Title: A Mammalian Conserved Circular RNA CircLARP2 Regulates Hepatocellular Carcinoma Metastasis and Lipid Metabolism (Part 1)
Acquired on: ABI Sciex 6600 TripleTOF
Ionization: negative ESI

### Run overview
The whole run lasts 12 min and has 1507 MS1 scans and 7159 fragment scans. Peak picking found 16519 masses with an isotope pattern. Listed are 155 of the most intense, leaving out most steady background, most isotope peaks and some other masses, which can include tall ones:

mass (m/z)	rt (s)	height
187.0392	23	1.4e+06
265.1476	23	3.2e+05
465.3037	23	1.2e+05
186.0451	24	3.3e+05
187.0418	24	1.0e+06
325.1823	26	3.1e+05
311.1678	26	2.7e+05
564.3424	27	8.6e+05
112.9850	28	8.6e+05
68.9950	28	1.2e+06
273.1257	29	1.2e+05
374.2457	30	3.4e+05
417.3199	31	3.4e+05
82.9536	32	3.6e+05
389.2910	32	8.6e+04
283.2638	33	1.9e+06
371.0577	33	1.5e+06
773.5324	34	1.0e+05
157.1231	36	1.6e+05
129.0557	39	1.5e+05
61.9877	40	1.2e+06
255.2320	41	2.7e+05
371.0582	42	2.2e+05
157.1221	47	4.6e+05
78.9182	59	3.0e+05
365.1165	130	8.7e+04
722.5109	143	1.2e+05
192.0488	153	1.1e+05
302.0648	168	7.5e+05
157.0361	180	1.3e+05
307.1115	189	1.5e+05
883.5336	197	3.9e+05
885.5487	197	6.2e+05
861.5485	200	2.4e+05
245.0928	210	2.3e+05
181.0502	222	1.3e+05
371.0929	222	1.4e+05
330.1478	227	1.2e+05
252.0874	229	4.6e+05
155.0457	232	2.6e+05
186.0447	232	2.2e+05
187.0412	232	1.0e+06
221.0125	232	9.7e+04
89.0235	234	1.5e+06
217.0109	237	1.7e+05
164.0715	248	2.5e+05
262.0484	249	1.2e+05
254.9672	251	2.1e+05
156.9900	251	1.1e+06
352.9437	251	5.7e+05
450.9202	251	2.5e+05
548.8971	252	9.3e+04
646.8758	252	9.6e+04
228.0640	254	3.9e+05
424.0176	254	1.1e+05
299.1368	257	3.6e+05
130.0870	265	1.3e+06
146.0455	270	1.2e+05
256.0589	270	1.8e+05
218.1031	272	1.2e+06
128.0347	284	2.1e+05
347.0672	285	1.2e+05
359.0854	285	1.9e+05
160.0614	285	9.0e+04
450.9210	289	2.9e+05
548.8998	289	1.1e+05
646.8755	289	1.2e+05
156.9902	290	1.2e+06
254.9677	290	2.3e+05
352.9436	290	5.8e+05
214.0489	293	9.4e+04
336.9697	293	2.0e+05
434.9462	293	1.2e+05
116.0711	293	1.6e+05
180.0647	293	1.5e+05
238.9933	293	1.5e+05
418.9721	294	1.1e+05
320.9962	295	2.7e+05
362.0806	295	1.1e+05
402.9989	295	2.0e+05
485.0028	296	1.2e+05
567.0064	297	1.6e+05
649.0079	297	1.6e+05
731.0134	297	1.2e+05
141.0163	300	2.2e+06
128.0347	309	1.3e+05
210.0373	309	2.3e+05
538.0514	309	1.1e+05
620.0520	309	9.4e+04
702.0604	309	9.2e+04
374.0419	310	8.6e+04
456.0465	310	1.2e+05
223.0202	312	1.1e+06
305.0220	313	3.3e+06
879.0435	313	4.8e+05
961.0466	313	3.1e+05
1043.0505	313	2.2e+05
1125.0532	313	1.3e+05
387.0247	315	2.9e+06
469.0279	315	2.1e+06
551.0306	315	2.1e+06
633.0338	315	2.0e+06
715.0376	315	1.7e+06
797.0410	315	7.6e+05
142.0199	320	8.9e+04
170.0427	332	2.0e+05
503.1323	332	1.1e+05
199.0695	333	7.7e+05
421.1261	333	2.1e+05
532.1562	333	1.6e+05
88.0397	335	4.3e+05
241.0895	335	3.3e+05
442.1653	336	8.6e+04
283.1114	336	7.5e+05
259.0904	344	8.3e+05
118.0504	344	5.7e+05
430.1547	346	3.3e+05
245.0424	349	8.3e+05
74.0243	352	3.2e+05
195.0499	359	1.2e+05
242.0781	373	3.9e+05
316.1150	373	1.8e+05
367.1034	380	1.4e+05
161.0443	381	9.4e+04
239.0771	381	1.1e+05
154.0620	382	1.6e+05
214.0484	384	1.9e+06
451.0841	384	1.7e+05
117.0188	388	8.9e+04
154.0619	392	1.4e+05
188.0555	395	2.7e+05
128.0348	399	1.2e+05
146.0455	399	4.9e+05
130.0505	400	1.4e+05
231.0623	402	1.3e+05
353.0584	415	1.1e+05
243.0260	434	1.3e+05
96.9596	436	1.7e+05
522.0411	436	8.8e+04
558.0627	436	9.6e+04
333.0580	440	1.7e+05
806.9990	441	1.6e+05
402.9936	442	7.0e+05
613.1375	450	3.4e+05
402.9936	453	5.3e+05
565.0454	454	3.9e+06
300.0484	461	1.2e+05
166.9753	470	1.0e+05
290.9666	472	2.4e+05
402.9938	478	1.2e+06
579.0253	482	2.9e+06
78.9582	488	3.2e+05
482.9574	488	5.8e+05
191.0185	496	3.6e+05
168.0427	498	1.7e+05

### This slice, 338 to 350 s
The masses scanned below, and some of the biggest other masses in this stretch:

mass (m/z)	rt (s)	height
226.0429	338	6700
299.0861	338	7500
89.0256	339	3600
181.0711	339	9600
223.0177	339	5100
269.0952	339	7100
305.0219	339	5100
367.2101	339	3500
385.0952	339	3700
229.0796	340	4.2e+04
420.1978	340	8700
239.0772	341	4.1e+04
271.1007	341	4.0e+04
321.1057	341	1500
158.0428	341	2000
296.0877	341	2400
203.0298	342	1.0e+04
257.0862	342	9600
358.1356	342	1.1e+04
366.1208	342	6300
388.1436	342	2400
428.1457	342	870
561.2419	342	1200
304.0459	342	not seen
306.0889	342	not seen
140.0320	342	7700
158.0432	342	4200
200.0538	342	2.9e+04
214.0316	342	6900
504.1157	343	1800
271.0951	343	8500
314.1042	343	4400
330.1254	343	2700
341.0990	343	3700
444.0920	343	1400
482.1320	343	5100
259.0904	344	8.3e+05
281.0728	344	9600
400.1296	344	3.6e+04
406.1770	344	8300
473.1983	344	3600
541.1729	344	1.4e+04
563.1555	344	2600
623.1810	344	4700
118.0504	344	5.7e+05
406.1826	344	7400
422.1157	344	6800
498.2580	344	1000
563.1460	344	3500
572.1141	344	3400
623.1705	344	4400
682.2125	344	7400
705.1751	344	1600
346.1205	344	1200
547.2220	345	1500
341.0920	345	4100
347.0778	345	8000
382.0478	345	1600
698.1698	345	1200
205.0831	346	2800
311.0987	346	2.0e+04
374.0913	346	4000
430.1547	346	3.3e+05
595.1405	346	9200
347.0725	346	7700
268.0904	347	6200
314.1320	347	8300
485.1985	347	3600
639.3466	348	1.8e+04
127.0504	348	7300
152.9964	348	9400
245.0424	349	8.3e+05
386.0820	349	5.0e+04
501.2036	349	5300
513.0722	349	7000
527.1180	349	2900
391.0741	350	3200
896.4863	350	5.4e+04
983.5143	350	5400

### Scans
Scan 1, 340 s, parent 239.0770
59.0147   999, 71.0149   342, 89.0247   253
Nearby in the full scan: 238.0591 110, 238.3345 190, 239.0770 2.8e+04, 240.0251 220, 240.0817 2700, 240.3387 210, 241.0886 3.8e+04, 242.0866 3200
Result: Ion formula C8H15O8-; adduct and structure open.
Annotated peaks: 59.0147 C2H3O2-; 71.0149 C3H3O2-; 89.0247 C3H5O3-
Chance of each structure for C8H16O8 [M-H]-: 2-(2,2-dihydroxyethoxy)-6-(hydroxymethyl)oxane-3,4,5-triol, OCC1OC(OCC(O)O)C(O)C(O)C1O 11%; glycero-galacto-Octulose, OCC(O)C1OC(O)(CO)C(O)C(O)C1O 6%; 2-(1,2-dihydroxyethoxy)-6-(hydroxymethyl)oxane-3,4,5-triol, OCC(O)OC1OC(CO)C(O)C(O)C1O 5%; 6-(1,2,3-trihydroxypropyl)oxane-2,3,4,5-tetrol, OCC(O)C(O)C1OC(O)C(O)C(O)C1O 4%; none of these 74%

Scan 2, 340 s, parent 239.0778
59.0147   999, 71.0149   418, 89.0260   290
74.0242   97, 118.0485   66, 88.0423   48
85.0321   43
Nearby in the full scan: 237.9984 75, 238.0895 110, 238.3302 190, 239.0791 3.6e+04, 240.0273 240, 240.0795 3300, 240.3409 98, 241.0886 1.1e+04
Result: Ion C9H11N4O4-; neutral C9H12N4O4, RDBE 6; structure open.
Annotated peaks: 59.0147 C2H3O2-; 71.0149 C3H3O2-; 74.0242 C2H4NO2-

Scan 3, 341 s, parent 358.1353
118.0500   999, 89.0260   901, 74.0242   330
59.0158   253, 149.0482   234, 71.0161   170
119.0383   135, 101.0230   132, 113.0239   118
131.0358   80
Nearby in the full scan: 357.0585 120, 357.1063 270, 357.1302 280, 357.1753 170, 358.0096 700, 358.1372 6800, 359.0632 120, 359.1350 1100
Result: Ion formula C12H24NO11-; adduct and structure open.
Annotated peaks: 74.0242 C2H4NO2-; 101.0230 C4H5O3-; 113.0239 C5H5O3-; 118.0500 C4H8NO3-; 131.0358 C5H7O4-

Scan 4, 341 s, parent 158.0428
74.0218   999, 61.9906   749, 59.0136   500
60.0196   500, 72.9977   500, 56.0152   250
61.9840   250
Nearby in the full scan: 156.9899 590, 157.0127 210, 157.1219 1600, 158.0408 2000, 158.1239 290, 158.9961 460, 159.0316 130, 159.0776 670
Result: Low-mass fragments fit 59.0136 C2H3O2-.

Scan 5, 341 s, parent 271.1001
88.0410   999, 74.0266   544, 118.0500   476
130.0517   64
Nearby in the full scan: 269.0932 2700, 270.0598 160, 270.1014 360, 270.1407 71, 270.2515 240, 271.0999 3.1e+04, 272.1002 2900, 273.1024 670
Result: Low-mass fragments fit 118.0500 C4H8NO3-, 88.0410 C3H6NO2-.

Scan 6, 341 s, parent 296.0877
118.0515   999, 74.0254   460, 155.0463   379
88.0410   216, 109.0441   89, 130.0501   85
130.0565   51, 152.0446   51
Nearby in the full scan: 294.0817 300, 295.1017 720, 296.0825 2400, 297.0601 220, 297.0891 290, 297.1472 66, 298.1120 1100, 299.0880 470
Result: Ion formula C12H14N3O6-; adduct and structure open. Another ion of the same compound would help confirm this.
Annotated peaks: 74.0254 C2H4NO2-; 88.0410 C3H6NO2-; 118.0515 C4H8NO3-; 130.0501 C5H8NO3-; 152.0446 C6H6N3O2-; 155.0463 C6H7N2O3-

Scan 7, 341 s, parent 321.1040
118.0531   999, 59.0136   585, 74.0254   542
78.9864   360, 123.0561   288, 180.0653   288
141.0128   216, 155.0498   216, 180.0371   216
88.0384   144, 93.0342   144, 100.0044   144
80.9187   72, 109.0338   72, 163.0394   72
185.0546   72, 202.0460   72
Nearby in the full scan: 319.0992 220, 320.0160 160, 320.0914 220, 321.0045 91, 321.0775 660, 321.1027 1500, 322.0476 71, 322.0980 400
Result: Low-mass fragments fit 100.0044 C3H2NO3-, 74.0254 C2H4NO2-, 59.0136 C2H3O2-. Commonly read as 74.0254 (glycinate), though other structures fit.

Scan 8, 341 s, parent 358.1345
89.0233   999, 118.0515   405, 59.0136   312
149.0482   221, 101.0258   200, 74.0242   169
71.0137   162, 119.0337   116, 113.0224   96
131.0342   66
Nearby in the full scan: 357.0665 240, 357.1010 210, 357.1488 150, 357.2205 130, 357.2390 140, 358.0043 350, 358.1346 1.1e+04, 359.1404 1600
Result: Ion formula C12H24NO11-; adduct and structure open.
Annotated peaks: 59.0136 C2H3O2-; 71.0137 C3H3O2-; 74.0242 C2H4NO2-; 89.0233 C3H5O3-; 118.0515 C4H8NO3-; 119.0337 C4H7O4-; 131.0342 C5H7O4-

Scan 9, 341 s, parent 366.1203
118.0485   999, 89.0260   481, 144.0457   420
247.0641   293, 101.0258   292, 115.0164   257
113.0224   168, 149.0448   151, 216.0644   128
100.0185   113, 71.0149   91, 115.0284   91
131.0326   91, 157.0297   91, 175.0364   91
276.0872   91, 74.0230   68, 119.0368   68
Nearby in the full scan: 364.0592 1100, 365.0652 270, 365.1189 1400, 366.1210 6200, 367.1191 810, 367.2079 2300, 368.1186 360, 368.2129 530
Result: Low-mass fragments fit 74.0230 C2H4NO2-, 71.0149 C3H3O2-.

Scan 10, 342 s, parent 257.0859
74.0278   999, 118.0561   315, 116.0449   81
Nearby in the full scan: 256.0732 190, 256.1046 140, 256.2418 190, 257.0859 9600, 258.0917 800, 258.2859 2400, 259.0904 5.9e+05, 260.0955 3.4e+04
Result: Ion formula probably C8H17O9-. Another ion of the same compound would help confirm this. Much of the strong signal is not assigned to this ion.

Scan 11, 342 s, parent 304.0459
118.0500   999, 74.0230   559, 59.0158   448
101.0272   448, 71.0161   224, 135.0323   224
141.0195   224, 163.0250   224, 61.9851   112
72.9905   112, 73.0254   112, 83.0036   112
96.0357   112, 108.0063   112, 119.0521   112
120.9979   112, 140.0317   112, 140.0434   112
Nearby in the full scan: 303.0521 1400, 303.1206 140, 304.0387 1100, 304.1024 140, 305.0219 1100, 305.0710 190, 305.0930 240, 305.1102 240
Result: Precursor loses C2H8NO4P to 163.0250. Low-mass fragments fit 118.0500 C4H8NO3-, 74.0230 C2H4NO2-. Commonly read as 74.0230 (glycinate), though other structures fit.

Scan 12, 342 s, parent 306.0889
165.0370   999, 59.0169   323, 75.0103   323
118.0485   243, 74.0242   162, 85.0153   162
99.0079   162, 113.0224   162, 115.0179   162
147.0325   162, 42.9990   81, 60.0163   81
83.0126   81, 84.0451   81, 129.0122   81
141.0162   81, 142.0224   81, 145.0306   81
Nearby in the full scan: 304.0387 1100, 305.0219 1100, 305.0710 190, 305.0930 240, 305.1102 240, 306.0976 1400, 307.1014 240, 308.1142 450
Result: Low-mass fragments fit 84.0451 C4H6NO-, 74.0242 C2H4NO2-. Commonly read as 74.0242 (glycinate), though other structures fit.

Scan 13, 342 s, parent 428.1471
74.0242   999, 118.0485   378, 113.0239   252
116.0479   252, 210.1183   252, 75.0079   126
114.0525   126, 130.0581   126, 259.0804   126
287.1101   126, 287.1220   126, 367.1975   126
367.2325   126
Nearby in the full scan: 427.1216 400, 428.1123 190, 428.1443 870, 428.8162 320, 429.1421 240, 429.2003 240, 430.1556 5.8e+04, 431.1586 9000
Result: Low-mass fragments fit 113.0239 C5H5O3-, 75.0079 C2H3O3-, 74.0242 C2H4NO2-. Commonly read as 113.0239 (hexuronic acid or hexose fragment), 74.0242 (glycinate), though other structures fit. The spectrum may be mixed.

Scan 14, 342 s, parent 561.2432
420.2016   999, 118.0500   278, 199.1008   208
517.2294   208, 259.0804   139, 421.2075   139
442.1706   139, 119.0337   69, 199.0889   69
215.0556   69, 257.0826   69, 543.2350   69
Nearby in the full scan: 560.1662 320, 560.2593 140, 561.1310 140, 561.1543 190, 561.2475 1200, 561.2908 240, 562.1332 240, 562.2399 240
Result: Low-mass fragments fit 118.0500 C4H8NO3-. Candidate ion formulas, none certain: C28H37N2O10-, score 0.17.

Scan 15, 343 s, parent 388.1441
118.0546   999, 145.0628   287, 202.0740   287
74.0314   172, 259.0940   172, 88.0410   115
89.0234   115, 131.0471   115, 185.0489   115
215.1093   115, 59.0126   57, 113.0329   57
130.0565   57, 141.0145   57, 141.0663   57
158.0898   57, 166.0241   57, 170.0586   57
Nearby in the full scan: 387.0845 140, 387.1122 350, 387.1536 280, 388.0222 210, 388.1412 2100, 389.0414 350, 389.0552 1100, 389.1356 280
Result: Low-mass fragments fit 166.0241 C6H4N3O3-, 89.0234 C3H5O3-, 88.0410 C3H6NO2-, 59.0126 C2H3O2-. Candidate ion formulas, none certain: C18H22N5O3S-, score 0.29.

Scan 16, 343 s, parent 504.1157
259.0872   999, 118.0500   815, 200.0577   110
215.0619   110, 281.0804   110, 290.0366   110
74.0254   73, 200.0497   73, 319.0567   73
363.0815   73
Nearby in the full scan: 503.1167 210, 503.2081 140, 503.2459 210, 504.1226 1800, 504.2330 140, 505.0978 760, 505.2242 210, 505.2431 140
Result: Low-mass fragments fit 118.0500 C4H8NO3-, 74.0254 C2H4NO2-. Candidate ion formulas, none certain: C15H28N3O12P2-, score 0.16.

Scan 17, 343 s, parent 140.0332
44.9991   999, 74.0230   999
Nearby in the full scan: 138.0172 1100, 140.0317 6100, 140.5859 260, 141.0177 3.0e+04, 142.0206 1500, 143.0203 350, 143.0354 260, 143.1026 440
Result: [M+Na-2H]- of C4H9NO3; best candidate, uncertain: threonine, CC(O)C(N)C(=O)O. Another ion of the same compound would help confirm this.
Annotated peaks: 44.9991 CHO2-; 74.0230 C2H4NO2-

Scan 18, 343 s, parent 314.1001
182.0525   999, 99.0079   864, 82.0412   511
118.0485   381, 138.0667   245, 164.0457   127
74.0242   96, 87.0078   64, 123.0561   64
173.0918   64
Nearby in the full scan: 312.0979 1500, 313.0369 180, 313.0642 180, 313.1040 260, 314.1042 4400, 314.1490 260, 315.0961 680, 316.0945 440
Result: Ion formula C12H16N3O7-; adduct and structure open. Class: Purine nucleosides.
Annotated peaks: 74.0242 C2H4NO2-; 82.0412 C3H4N3-; 87.0078 C3H3O3-; 99.0079 C4H3O3-; 123.0561 C6H7N2O-; 138.0667 C6H8N3O-; 164.0457 C7H6N3O2-; 173.0918 C7H13N2O3-

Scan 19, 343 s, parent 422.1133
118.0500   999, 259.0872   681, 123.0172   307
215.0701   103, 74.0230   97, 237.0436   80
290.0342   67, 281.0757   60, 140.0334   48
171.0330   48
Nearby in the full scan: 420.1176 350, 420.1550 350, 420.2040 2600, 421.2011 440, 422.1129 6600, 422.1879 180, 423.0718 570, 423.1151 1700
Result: Low-mass fragments fit 118.0500 C4H8NO3-, 74.0230 C2H4NO2-.

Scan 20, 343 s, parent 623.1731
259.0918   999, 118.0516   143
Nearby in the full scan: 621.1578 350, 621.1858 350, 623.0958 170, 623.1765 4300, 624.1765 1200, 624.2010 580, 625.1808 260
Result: Candidate ion formulas, none certain: C24H35N2O15S-, score 0.11.

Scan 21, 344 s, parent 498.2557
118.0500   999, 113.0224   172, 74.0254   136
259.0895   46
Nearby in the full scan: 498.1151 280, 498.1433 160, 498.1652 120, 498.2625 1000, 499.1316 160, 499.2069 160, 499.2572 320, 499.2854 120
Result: Low-mass fragments fit 118.0500 C4H8NO3-, 74.0254 C2H4NO2-.

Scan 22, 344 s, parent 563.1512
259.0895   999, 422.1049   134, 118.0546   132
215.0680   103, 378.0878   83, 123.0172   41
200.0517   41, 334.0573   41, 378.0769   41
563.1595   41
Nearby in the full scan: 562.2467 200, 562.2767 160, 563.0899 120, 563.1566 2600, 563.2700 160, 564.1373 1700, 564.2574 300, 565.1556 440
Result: Candidate ion formulas, none certain: C25H27N2O13-, score 0.14.

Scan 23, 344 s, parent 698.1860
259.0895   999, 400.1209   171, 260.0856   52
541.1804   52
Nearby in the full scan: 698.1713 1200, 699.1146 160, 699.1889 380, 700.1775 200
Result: Candidate ion formulas, none certain: C30H37NO16P-, score 0.18.

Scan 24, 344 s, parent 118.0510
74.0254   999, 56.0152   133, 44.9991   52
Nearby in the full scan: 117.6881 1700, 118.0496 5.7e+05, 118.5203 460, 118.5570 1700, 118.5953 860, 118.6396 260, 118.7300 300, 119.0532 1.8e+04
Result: Comes out with scan 17, and the two masses fit one molecule, C4H9NO3, as [M+Na-2H]- there and [M-H]- here. Likely threonine, CC(O)C(N)C(=O)O (C4H9NO3, [M-H]-).
Annotated peaks: 44.9991 CHO2-; 56.0152 C2H2NO-; 74.0254 C2H4NO2- glycinate
Chance of each structure for C4H9NO3 [M-H]-: threonine, CC(O)C(N)C(=O)O 73%; 1-amino-1,3-dihydroxybutan-2-one, CC(O)C(=O)C(N)O 5%; CC(O)C(O)C=NO (in silico) 3%; none of these 19%

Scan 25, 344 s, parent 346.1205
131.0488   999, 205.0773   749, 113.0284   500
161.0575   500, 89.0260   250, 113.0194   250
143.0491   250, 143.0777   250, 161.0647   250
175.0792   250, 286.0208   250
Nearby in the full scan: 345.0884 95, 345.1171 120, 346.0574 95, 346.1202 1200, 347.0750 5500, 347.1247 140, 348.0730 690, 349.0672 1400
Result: Candidate ion formulas, none certain: C15H19F3N3OS-, score 0.46.

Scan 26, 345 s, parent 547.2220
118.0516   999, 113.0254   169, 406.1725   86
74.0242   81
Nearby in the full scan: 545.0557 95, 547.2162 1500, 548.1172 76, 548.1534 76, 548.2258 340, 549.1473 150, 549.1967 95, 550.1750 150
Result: Low-mass fragments fit 113.0254 C5H5O3-, 74.0242 C2H4NO2-. Commonly read as 113.0254 (hexuronic acid or hexose fragment), though other structures fit.

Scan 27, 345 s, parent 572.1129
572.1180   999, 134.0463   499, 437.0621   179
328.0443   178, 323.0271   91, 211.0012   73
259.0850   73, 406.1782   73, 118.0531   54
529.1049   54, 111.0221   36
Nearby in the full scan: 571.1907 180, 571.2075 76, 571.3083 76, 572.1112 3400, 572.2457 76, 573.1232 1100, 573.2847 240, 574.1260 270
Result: Ion formula probably C19H23N7O12P-. A better scan would help confirm this.
Annotated peaks: 529.1049 C18H22N6O11P-; 572.1180 C19H23N7O12P- (precursor)

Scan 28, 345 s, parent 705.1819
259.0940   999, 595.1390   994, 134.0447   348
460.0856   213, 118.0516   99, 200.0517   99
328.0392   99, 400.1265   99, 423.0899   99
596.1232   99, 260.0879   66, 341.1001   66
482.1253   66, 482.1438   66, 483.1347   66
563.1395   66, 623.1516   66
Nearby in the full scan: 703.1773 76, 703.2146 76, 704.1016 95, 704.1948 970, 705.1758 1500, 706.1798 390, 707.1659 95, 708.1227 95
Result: Candidate ion formulas, none certain: C28H37N2O17S-, score 0.15.

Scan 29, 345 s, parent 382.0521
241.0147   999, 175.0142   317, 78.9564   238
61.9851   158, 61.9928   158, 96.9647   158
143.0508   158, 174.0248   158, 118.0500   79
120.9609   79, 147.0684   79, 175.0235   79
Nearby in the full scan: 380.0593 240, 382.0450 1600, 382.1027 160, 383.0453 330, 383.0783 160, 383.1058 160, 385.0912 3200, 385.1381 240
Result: Low-mass fragments fit 118.0500 C4H8NO3-. Candidate ion formulas, none certain: C15H16N3O5S2-, score 0.40.

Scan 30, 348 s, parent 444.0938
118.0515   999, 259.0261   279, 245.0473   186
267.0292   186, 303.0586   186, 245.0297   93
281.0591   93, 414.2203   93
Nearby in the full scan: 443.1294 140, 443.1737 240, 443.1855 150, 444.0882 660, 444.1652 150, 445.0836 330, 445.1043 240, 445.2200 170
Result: Candidate ion formulas, none certain: C21H18NO10-, score 0.47; C22H22NO5S2-, score 0.10.

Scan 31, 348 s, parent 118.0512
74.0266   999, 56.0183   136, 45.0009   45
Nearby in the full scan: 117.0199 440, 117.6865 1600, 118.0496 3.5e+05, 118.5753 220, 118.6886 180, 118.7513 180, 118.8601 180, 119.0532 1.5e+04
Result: Elutes with scan 17, and the two masses fit one molecule, C4H9NO3, as [M+Na-2H]- there and [M-H]- here. That would make the ion C4H8NO3-.

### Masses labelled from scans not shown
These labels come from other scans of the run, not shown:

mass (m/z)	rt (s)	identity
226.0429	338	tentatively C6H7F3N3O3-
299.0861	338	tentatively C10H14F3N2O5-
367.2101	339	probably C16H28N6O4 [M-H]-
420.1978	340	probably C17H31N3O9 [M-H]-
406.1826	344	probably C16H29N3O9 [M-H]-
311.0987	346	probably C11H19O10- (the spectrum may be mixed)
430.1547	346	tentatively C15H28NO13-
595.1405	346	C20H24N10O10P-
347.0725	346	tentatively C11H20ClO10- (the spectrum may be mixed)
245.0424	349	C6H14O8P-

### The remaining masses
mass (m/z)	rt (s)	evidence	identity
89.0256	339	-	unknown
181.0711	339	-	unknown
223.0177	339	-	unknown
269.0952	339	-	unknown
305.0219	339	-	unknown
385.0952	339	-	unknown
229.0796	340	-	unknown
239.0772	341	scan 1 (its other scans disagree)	C8H15O8-
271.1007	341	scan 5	unknown
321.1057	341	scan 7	unknown
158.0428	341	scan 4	unknown
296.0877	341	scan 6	probably C12H14N3O6-
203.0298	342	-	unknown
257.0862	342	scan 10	tentatively C8H17O9- (the spectrum may be mixed)
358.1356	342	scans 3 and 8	C12H24NO11-
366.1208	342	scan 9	unknown
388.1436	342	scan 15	unknown
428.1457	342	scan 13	unknown
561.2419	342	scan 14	unknown
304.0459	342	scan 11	unknown
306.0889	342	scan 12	unknown
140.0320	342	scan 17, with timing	probably [M+Na-2H]- of the molecule that gives 118.0504 (likely threonine)
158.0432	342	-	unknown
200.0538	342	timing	probably [M-H+CH3COONa]- of the molecule that gives 118.0504 (likely threonine)
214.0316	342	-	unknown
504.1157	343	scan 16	unknown
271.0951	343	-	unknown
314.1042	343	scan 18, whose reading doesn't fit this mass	unknown
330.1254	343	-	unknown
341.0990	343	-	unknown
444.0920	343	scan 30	unknown
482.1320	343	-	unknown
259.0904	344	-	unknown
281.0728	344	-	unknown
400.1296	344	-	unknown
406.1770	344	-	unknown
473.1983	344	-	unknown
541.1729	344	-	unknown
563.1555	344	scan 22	unknown
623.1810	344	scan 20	unknown
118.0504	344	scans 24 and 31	likely threonine, C4H9NO3 [M-H]-
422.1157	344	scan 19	unknown
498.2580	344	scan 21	unknown
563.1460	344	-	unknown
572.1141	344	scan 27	tentatively C19H23N7O12P-
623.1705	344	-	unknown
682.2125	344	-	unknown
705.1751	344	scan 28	unknown
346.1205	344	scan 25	unknown
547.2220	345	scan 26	unknown
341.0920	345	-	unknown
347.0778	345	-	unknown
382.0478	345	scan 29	unknown
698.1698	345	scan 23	unknown
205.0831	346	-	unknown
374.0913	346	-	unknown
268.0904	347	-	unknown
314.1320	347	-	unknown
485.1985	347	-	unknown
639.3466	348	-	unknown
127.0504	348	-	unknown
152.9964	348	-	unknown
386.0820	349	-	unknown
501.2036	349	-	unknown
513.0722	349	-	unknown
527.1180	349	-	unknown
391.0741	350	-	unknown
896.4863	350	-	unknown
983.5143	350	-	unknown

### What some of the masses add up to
- At 344 s, 3 masses probably come from one molecule, likely threonine (C4H9NO3): 118.0504 [M-H]-, 140.0320 [M+Na-2H]- and 200.0538 [M-H+CH3COONa]-.